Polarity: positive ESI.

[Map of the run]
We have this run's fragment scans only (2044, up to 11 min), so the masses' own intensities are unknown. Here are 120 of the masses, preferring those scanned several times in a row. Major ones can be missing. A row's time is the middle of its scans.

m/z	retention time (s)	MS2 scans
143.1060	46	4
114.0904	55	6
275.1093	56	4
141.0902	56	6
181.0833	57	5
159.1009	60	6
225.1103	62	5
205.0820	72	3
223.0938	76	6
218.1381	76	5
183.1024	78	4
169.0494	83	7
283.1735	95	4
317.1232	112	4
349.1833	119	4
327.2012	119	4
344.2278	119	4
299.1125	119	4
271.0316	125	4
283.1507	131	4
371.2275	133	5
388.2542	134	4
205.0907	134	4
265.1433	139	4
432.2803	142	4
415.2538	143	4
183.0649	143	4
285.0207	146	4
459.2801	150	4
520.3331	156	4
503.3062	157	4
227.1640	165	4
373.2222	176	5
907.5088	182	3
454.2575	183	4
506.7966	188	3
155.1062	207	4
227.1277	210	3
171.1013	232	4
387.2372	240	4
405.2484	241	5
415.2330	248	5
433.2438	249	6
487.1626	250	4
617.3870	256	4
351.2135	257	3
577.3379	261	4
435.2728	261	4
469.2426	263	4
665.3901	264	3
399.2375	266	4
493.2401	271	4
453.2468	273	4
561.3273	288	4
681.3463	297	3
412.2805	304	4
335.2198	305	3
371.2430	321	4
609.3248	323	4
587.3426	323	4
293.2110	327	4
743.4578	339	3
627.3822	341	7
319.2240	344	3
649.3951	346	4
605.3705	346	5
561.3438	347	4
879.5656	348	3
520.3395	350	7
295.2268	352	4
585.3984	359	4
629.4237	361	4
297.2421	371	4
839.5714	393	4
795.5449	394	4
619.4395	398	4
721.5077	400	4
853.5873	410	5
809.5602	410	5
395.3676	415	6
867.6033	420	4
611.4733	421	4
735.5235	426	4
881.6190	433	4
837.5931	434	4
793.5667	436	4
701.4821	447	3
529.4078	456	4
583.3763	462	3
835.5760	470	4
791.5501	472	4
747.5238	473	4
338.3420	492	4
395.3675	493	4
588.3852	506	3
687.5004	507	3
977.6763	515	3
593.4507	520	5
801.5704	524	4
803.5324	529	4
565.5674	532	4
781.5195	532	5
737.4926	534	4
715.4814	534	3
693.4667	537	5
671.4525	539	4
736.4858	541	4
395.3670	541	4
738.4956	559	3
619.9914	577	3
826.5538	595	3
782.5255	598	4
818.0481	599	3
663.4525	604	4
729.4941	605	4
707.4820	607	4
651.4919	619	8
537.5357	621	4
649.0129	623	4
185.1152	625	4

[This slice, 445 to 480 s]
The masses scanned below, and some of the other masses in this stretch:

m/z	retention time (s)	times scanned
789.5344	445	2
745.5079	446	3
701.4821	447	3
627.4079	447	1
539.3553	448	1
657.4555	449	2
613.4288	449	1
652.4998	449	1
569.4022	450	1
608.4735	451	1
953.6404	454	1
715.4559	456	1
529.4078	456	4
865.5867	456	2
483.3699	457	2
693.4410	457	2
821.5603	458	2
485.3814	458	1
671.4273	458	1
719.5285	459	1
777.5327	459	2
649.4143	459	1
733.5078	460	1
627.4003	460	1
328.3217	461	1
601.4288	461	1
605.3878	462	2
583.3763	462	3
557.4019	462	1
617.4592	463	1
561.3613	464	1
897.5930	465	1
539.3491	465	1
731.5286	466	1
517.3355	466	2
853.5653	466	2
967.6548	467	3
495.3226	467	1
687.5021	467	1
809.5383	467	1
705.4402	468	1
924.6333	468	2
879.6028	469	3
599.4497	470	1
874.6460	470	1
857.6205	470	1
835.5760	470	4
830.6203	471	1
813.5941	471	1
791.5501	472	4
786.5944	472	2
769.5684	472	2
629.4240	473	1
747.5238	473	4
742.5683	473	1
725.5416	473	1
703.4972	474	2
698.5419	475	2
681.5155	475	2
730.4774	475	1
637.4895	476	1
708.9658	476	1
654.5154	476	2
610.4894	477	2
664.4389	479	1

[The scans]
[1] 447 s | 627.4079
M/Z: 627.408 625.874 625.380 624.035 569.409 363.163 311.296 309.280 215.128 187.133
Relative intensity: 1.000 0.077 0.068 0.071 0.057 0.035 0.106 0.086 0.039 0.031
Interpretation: Best ion formula, uncertain: C32H60NaO10+.

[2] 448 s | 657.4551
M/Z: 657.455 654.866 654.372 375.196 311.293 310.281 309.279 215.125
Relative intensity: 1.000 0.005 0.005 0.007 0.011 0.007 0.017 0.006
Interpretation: The ion is C34H66NaO10+.

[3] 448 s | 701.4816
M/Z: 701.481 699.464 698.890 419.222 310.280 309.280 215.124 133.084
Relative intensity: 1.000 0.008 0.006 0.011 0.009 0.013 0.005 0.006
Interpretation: Best ion formula, uncertain: C36H70NaO11+.

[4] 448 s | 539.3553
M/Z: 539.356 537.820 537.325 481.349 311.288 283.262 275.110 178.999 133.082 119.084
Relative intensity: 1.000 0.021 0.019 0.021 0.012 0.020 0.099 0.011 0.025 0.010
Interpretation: Best ion formula, uncertain: C28H52NaO8+. This scan alone may not settle the call.
Fragment ions:
275.110 = C10H20NaO7+
283.262 = C18H35O2+
539.356 = precursor

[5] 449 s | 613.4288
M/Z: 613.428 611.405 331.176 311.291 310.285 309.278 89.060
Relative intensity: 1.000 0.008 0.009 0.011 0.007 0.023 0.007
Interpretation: Best ion formula, uncertain: C32H62NaO9+. This scan alone may not settle the call.
Fragment ions:
309.278 = C20H37O2+
613.428 = precursor

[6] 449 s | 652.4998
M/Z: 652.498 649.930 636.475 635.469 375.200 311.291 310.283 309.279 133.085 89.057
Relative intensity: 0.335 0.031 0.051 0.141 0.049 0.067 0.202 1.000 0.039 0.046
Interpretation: Best ion formula, uncertain: C34H70NO10+. This ion alone may not settle the call.

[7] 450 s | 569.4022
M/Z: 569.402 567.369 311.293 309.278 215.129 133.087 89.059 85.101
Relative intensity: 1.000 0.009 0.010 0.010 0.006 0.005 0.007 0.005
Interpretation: C30H58NaO8+; most likely C30H58O8 as [M+Na]+. No structure assigned.
Ranked candidates for C30H58O8 [M+Na]+:
CCCCCCCCC=CCCCCCCCC(=O)OCCOCCOCCOCCOCCOCCO: 49%
something else: 51%
Fragment ions:
85.101 = C6H13+
309.278 = C20H37O2+
311.293 = C20H39O2+
569.402 = precursor

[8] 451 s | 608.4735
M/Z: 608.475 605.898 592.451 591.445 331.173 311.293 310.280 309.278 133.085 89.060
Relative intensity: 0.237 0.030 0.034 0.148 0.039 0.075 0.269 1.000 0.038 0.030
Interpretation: C32H66NO9+; most likely C32H62O9 as [M+NH4]+. No structure assigned. Likely class: Fatty Acyls.
Ranked candidates for C32H62O9 [M+NH4]+:
CCCCCCCCC=CCCCCCCCC(=O)OCCOCCOCCOCCOCCOCCOCCO (in silico): 17%
something else: 83%
Fragment ions:
309.278 = C20H37O2+
311.293 = C20H39O2+
591.445 = C32H63O9+ (NH3 lost)
608.475 = precursor

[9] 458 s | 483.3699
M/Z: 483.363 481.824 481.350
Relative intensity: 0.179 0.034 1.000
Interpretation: Best ion formula, uncertain: C28H51O6+. This scan alone may not settle the call.

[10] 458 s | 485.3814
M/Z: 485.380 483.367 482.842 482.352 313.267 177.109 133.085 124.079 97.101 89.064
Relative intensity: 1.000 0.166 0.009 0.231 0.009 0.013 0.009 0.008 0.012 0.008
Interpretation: Best ion formula, uncertain: C26H54NaO6+. This scan alone may not settle the call.

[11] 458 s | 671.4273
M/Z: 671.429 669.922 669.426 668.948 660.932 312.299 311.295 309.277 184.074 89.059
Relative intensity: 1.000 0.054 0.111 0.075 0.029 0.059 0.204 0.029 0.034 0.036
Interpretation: Small ions: 89.059 C4H9O2+. Commonly read as 89.059 (polyethylene glycol unit), though other structures fit. Formula: undetermined. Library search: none.

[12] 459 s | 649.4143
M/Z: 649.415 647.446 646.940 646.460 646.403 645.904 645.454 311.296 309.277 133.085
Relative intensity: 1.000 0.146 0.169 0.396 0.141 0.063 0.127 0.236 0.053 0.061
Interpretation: Formula: undetermined. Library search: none.

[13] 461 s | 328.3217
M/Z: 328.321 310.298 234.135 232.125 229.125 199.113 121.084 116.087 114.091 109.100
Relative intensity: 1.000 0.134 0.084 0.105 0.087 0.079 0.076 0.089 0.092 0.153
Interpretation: Best ion formula, uncertain: C20H42NO2+.

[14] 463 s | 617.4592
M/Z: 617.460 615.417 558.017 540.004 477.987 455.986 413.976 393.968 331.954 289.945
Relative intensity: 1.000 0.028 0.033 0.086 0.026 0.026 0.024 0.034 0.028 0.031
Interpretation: The ion is C32H66NaO9+. This ion alone may not settle the call.

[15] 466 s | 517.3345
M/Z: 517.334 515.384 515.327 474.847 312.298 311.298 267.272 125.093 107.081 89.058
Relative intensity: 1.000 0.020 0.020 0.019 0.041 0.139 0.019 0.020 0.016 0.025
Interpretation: Best ion formula, uncertain: C27H49O9+. This scan alone may not settle the call.

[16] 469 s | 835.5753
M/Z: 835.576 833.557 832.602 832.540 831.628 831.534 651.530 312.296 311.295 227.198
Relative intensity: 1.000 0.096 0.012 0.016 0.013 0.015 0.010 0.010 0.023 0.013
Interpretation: Best ion formula, uncertain: C42H84NaO14+. This ion alone may not settle the call.

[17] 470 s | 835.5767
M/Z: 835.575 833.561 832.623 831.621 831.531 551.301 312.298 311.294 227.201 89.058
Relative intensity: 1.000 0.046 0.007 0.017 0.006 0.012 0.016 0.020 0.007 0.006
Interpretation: The ion is C42H84NaO14+. This ion alone may not settle the call.

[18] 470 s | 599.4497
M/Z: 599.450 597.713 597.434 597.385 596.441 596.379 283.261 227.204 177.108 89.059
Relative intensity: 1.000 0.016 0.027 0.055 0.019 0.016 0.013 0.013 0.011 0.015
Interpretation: Small ions: 89.059 C4H9O2+. Commonly read as 89.059 (polyethylene glycol unit), though other structures fit. Formula: undetermined. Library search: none.

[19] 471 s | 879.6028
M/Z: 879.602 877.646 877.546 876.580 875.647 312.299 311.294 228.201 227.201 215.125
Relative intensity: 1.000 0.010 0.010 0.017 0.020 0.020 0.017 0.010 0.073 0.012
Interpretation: Best ion formula, uncertain: C44H88NaO15+. This ion alone may not settle the call.

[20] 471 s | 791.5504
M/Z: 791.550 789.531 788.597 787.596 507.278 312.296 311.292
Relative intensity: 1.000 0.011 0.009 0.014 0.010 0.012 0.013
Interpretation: Best ion formula, uncertain: C41H80N2O10P+. This scan alone may not settle the call.

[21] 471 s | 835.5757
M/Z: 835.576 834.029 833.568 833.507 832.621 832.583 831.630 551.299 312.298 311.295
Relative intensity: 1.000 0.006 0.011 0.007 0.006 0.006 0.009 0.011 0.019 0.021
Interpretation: Best ion formula, uncertain: C42H84NaO14+. This ion alone may not settle the call.

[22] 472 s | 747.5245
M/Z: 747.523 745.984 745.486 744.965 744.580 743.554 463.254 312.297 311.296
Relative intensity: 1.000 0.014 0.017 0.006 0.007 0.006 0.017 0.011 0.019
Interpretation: Best ion formula, uncertain: C38H76NaO12+. This scan alone may not settle the call.

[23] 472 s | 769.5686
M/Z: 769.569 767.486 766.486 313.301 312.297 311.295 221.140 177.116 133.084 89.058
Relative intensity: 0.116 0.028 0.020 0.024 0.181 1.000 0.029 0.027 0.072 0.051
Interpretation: The ion is C40H81O13+. This scan alone may not settle the call.

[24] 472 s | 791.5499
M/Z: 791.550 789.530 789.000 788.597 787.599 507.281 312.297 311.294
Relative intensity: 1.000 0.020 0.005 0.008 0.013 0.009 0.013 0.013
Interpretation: Best ion formula, uncertain: C41H80N2O10P+. This scan alone may not settle the call.

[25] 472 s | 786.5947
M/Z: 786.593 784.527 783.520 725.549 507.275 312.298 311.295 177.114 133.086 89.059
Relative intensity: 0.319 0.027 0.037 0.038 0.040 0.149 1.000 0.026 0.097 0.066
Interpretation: Best ion formula, uncertain: C40H84NO13+. This ion alone may not settle the call.

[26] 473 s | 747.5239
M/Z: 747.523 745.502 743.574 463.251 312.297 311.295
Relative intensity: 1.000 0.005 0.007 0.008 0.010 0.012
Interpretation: Best ion formula, uncertain: C38H76NaO12+.

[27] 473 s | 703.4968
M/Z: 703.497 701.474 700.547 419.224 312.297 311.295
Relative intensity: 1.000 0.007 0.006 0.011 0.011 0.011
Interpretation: The ion is C36H72NaO11+. This scan alone may not settle the call.

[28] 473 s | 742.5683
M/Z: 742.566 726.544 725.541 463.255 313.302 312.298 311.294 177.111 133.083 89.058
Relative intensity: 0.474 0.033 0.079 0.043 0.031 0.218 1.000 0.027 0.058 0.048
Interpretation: Best ion formula, uncertain: C38H80NO12+. This ion alone may not settle the call.
Fragment ions:
89.058 = C4H9O2+
311.294 = C20H39O2+
725.541 = C38H77O12+ (NH3 lost)
742.566 = precursor

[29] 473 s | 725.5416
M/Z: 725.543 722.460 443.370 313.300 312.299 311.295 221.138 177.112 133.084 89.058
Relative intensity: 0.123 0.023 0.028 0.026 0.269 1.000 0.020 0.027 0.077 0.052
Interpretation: Best ion formula, uncertain: C38H77O12+. This ion alone may not settle the call.

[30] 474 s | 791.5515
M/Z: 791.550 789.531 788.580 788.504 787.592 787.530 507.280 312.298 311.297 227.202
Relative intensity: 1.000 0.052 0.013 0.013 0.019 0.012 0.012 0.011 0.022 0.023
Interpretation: Best ion formula, uncertain: C41H80N2O10P+. This scan alone may not settle the call.

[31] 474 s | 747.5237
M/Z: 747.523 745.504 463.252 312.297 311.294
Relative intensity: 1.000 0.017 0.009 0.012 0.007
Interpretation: Best ion formula, uncertain: C38H76NaO12+.

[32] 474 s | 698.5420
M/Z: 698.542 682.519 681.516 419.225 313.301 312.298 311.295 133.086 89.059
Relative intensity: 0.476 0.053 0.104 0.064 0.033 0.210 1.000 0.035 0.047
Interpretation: Best ion formula, uncertain: C36H76NO11+. This ion alone may not settle the call.

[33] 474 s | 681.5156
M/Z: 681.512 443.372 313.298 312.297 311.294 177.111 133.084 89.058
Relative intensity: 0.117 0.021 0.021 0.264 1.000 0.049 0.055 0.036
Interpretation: [M+H]+ of C36H72O11; a weak lead is CCCCCCCCCCCCCCCCCC(=O)OCCOCCOCCOCCOCCOCCOCCOCCOCCO or something close to it. Likely class: Fatty Acyls.
Fragment ions:
133.084 = C6H13O3+
177.111 = C8H17O4+
311.294 = C20H39O2+
681.512 = precursor

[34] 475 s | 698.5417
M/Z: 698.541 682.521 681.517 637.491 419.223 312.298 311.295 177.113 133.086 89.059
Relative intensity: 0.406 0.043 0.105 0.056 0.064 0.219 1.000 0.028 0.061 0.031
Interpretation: Elutes with scan 33, and together they fit one molecule, C36H72O11, as [M+H]+ there and [M+NH4]+ here. The ion is then C36H76NO11+.

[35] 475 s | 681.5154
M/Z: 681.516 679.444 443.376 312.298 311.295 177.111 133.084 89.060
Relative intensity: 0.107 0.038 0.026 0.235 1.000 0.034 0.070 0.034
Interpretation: Best ion formula, uncertain: C36H73O11+. This scan alone may not settle the call.

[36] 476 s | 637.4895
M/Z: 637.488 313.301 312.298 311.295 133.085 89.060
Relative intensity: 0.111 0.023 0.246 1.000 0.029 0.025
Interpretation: Best ion formula, uncertain: C34H69O10+. This scan alone may not settle the call.

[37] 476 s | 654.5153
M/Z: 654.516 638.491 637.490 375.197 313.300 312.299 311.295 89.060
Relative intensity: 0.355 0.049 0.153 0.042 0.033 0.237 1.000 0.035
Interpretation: Best ion formula, uncertain: C34H72NO10+. This ion alone may not settle the call.

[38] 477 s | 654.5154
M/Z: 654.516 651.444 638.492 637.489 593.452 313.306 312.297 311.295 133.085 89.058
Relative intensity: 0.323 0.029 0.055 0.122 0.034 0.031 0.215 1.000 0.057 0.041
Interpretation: Best ion formula, uncertain: C34H72NO10+. This ion alone may not settle the call.

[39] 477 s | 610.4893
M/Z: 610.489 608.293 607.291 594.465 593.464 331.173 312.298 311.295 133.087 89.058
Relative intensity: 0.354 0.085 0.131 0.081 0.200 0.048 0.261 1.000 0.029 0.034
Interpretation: The ion is C32H68NO9+. This ion alone may not settle the call.

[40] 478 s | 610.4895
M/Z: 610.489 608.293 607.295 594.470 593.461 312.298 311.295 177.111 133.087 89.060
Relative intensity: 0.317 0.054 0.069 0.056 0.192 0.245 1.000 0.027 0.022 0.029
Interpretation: The ion is C32H68NO9+. This ion alone may not settle the call.

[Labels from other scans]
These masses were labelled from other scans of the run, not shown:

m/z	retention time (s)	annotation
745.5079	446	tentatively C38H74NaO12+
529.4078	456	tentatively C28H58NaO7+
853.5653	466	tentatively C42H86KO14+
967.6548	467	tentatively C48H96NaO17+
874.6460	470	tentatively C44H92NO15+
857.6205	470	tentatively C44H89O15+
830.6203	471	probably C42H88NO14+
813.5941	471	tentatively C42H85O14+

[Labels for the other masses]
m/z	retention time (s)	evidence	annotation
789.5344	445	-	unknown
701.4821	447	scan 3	tentatively C36H70NaO11+
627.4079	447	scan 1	tentatively C32H60NaO10+
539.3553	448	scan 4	tentatively C28H52NaO8+
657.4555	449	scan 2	probably C34H66NaO10+
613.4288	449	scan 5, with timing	probably [M+Na]+ of the molecule that gives 608.4735 (C32H62O9)
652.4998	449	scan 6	tentatively C34H70NO10+
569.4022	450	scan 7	probably C30H58O8 [M+Na]+
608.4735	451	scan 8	probably C32H62O9 [M+NH4]+
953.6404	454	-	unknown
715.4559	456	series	probably an ethoxylated polymer, in a series with steps of C2H4O
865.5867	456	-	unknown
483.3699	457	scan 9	tentatively C28H51O6+
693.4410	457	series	probably an ethoxylated polymer, in a series with steps of C2H4O
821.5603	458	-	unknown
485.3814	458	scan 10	tentatively C26H54NaO6+
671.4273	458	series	probably an ethoxylated polymer, in a series with steps of C2H4O
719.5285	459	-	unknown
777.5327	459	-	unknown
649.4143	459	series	probably an ethoxylated polymer, in a series with steps of C2H4O
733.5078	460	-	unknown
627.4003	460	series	probably an ethoxylated polymer, in a series with steps of C2H4O
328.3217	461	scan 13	tentatively C20H42NO2+
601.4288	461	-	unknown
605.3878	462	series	probably an ethoxylated polymer, in a series with steps of C2H4O
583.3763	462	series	probably an ethoxylated polymer, in a series with steps of C2H4O
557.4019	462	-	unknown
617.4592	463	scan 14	probably C32H66NaO9+
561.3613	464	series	probably an ethoxylated polymer, in a series with steps of C2H4O
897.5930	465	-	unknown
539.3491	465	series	probably an ethoxylated polymer, in a series with steps of C2H4O
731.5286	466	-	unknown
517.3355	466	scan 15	tentatively C27H49O9+, in a PEG-type series, so probably a contaminant
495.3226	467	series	probably an ethoxylated polymer, in a series with steps of C2H4O
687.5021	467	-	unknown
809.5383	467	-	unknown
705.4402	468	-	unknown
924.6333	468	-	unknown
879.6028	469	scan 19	tentatively C44H88NaO15+
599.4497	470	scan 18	unknown
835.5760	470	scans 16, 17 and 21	tentatively C42H84NaO14+
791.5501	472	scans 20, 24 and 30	tentatively C41H80N2O10P+
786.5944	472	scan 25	tentatively C40H84NO13+
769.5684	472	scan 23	probably C40H81O13+
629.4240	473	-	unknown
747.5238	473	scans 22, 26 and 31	tentatively C38H76NaO12+
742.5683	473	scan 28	tentatively C38H80NO12+
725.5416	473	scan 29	tentatively C38H77O12+
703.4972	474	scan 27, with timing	probably [M+Na]+ of the molecule that gives 681.5155 (C36H72O11), usually a lab contaminant
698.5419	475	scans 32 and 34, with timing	probably [M+NH4]+ of the molecule that gives 681.5155 (C36H72O11), usually a lab contaminant
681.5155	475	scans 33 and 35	tentatively CCCCCCCCCCCCCCCCCC(=O)OCCOCCOCCOCCOCCOCCOCCOCCOCCO or an isomer, C36H72O11 [M+H]+, usually a lab contaminant
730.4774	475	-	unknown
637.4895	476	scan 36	tentatively C34H69O10+
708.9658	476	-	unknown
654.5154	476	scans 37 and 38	tentatively C34H72NO10+
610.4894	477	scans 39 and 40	probably C32H68NO9+
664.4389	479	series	probably an ethoxylated polymer, in a series with steps of C2H4O

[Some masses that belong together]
- At 451 s, 2 masses probably come from one molecule, C32H62O9: 608.4735 [M+NH4]+ and 613.4288 [M+Na]+.
- At 475 s, 3 masses probably come from one molecule, tentatively CCCCCCCCCCCCCCCCCC(=O)OCCOCCOCCOCCOCCOCCOCCOCCOCCO or an isomer (C36H72O11), usually a lab contaminant: 681.5155 [M+H]+, 703.4972 [M+Na]+ and 698.5419 [M+NH4]+.